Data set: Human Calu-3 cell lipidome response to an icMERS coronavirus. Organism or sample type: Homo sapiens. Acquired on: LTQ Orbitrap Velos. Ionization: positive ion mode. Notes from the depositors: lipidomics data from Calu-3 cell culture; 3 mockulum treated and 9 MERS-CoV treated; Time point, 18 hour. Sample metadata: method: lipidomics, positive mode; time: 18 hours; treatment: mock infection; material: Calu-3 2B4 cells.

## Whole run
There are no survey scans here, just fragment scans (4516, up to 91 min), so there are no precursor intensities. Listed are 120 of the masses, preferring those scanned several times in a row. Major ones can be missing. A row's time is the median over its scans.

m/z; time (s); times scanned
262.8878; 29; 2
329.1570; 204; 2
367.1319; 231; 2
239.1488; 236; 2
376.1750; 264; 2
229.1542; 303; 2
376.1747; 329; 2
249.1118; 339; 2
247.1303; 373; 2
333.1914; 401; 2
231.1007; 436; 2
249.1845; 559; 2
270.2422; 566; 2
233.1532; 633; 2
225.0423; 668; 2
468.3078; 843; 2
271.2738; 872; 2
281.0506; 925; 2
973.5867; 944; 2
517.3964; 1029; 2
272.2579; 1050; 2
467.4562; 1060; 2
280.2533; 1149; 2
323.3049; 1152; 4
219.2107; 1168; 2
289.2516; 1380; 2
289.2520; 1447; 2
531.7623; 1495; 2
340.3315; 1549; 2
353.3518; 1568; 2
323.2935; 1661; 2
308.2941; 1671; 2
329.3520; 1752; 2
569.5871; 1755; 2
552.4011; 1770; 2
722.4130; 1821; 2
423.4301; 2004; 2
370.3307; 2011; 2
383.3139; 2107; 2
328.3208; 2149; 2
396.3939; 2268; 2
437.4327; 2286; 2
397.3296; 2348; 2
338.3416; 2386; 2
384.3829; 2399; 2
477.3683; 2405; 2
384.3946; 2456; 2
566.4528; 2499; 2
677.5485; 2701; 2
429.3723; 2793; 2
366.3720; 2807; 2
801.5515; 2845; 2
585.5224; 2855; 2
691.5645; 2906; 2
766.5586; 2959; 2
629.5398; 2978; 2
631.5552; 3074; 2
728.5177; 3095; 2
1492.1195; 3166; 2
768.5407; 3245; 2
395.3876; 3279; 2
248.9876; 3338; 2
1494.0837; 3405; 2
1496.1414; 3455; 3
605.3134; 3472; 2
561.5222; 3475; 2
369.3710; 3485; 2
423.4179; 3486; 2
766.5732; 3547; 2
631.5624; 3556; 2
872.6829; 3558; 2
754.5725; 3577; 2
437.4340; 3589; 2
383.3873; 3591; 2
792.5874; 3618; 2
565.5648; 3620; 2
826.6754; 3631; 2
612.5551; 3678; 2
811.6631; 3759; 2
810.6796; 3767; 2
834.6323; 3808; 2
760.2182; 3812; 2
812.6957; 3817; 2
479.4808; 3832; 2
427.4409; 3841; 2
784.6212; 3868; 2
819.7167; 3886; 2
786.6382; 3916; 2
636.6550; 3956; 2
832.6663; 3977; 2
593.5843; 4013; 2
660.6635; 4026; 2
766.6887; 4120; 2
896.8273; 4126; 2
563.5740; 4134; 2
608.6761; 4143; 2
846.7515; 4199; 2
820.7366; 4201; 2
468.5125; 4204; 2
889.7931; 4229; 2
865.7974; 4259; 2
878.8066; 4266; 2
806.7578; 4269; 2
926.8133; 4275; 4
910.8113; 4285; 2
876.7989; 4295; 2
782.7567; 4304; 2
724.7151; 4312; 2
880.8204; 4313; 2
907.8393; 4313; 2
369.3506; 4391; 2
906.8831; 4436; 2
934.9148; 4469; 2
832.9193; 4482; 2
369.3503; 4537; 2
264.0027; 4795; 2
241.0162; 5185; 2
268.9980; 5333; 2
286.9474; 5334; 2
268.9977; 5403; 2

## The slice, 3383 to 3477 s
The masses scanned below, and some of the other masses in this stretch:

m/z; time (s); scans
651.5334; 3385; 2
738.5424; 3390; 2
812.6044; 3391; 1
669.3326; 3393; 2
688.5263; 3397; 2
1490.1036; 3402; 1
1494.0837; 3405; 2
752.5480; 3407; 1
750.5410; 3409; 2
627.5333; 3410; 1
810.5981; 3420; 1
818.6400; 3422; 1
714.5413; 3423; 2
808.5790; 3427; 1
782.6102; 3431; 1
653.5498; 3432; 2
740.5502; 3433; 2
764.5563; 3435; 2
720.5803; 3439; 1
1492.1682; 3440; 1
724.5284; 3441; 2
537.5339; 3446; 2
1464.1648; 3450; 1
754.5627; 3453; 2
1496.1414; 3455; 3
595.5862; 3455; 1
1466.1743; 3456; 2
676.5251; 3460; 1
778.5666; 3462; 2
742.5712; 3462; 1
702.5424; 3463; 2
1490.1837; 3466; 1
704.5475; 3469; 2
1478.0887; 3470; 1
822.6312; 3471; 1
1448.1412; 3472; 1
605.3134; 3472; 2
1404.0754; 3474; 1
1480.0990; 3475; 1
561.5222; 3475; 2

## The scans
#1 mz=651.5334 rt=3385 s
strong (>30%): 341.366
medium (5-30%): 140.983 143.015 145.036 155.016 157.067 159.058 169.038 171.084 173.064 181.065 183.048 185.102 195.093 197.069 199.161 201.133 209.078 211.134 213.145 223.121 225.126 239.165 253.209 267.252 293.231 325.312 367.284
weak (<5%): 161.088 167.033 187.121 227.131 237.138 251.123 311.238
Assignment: Ion formula C43H71O4+; adduct and structure open. This scan alone may not settle the call.

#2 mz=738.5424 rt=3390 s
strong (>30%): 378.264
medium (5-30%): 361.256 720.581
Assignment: Tentative composition C42H77NO7P+. This scan alone may not settle the call.
Annotated peaks: 378.264: C22H36NO4+

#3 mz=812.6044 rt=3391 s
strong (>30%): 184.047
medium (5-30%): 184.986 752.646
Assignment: Tentative composition C46H85NO8P+. What was isolated is the M+2 isotope of that ion.

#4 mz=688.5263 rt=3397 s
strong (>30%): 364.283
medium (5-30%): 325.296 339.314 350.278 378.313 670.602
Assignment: C38H75NO7P+; most likely C38H74NO7P as [M+H]+. No structure assigned. This scan alone may not settle the call.
Annotated peaks: 378.313: C20H45NO3P+; 364.283: C22H38NO3+

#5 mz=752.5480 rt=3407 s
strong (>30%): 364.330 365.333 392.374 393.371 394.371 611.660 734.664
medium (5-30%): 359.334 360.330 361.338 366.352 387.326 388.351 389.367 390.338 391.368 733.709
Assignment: Tentative composition C43H77NO7P+. What was isolated is the M+2 isotope of that ion.

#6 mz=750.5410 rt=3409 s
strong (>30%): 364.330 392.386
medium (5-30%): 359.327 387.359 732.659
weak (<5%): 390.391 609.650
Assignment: Ion formula C43H77NO7P+; adduct and structure open. This scan alone may not settle the call.

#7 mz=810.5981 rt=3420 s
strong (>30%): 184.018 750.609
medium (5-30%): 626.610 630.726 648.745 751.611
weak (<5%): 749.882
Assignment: Tentative composition C46H85NO8P+. This scan alone may not settle the call. Much of the strong signal is not assigned to this ion.

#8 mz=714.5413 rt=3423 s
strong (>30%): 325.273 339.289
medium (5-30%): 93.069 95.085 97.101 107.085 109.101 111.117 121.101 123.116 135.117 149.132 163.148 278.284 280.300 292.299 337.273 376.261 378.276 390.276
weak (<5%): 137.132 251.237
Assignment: C40H77NO7P+; most likely C40H76NO7P as [M+H]+. No structure assigned.
Annotated peaks: 390.276: C20H41NO4P+; 378.276: C19H41NO4P+; 376.261: C19H39NO4P+; 339.289: C21H39O3+; 337.273: C21H37O3+; 325.273: C20H37O3+; 292.299: C20H38N+; 280.300: C19H38N+; 278.284: C19H36N+; 251.237: C17H31O+; 163.148: C12H19+; 149.132: C11H17+; 137.132: C10H17+; 135.117: C10H15+; 123.116: C9H15+; 121.101: C9H13+; 111.117: C8H15+; 109.101: C8H13+; 107.085: C8H11+; 97.101: C7H13+; 95.085: C7H11+; 93.069: C7H9+

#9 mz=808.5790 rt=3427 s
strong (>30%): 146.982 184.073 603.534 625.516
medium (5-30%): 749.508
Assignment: Tentative composition C44H84NNaO8P+. Class: Glycerophospholipids. This scan alone may not settle the call.
Annotated peaks: 749.508: C41H75NaO8P+; 146.982: C2H5NaO4P+

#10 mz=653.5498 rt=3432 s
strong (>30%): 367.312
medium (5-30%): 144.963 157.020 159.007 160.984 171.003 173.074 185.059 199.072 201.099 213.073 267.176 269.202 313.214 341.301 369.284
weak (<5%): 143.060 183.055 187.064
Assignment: Ion formula C43H73O4+; adduct and structure open. This scan alone may not settle the call.

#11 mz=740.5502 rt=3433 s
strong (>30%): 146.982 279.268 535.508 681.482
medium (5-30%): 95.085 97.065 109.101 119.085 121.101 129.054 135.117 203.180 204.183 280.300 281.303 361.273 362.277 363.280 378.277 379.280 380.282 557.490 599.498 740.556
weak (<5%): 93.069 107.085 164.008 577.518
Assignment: C40H80NNaO7P+; most likely C40H80NO7P as [M+Na]+. No structure assigned. Class: Glycerophospholipids.
Annotated peaks: 740.556: precursor; 681.482: C37H71NaO7P+; 535.508: C35H67O3+; 379.280: C21H40NaO4+; 361.273: C23H37O3+; 280.300: C19H38N+; 279.268: C19H35O+; 203.180: C15H23+; 164.008: C2H8NNaO4P+; 146.982: C2H5NaO4P+; 135.117: C10H15+; 129.054: C6H9O3+; 121.101: C9H13+; 119.085: C9H11+; 109.101: C8H13+; 107.085: C8H11+; 97.065: C6H9O+; 95.085: C7H11+; 93.069: C7H9+

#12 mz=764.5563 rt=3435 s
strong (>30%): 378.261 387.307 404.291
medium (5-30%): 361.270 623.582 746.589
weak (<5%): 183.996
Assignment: Ion formula C44H79NO7P+; adduct and structure open. This scan alone may not settle the call.

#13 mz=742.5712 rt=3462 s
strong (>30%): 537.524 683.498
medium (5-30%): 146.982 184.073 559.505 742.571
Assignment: Tentative composition C40H82NNaO7P+. Class: Glycerophospholipids.
Annotated peaks: 742.571: precursor; 683.498: C37H73NaO7P+; 537.524: C35H69O3+; 146.982: C2H5NaO4P+

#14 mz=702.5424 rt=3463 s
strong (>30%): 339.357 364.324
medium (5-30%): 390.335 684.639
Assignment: C39H77NO7P+; most likely C39H76NO7P as [M+H]+. No structure assigned. Class: Glycerophospholipids. This scan alone may not settle the call.
Annotated peaks: 390.335: C25H44NO2+

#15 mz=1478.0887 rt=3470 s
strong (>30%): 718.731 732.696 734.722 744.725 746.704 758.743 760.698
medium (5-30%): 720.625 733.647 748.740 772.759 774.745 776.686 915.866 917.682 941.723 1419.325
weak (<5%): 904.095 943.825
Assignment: Ion formula C82H156N2NaO14P2+; adduct and structure open. This ion alone may not settle the call. Much of the strong signal is not assigned to this ion.

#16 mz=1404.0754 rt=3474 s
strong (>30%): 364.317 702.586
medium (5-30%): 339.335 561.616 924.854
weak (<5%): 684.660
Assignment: Tentative composition C78H153N2O14P2+. This ion alone may not settle the call. Much of the strong signal is not assigned to this ion.

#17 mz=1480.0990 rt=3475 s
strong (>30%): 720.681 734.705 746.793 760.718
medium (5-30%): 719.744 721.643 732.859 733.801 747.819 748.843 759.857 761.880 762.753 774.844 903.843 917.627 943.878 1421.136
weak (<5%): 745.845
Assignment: Tentative composition C84H157N2O14P2+. This ion alone may not settle the call. Much of the strong signal is not assigned to this ion.

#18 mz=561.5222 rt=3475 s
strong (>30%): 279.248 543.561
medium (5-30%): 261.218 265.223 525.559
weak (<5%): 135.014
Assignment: Tentative composition C37H69O3+. This scan alone may not settle the call. Much of the strong signal is not assigned to this ion.

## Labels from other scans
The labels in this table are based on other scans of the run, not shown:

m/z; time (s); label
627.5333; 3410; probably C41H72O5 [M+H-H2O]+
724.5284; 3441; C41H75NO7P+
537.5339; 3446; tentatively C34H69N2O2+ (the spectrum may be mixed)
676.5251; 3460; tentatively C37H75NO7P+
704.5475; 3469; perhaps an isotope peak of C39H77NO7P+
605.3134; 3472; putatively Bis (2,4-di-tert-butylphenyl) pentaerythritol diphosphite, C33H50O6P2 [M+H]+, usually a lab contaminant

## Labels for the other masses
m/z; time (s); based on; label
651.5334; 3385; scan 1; probably C43H71O4+
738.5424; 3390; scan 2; tentatively C42H77NO7P+
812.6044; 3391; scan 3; perhaps an isotope peak of C46H85NO8P+
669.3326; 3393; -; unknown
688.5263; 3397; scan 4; probably C38H74NO7P [M+H]+
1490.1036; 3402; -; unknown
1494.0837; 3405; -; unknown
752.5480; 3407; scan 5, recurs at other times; perhaps an isotope peak of C43H77NO7P+ (perhaps background, or a peak's tail)
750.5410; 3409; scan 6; probably C43H77NO7P+
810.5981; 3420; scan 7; tentatively C46H85NO8P+ (the spectrum may be mixed)
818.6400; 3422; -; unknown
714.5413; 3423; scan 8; probably C40H76NO7P [M+H]+
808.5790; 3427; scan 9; tentatively C44H84NNaO8P+
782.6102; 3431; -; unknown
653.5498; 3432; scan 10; probably C43H73O4+
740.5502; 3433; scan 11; probably C40H80NO7P [M+Na]+
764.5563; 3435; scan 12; probably C44H79NO7P+
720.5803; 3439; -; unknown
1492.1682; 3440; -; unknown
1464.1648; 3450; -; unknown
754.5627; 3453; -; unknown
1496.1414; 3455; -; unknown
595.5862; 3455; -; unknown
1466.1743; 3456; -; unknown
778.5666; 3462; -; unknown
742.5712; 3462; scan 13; tentatively C40H82NNaO7P+
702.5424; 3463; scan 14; probably C39H76NO7P [M+H]+
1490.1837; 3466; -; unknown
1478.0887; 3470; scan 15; probably C82H156N2NaO14P2+ (the spectrum may be mixed)
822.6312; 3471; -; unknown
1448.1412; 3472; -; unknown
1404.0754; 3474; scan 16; tentatively C78H153N2O14P2+ (the spectrum may be mixed)
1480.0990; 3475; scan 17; tentatively C84H157N2O14P2+ (the spectrum may be mixed)
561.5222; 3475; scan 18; tentatively C37H69O3+ (the spectrum may be mixed)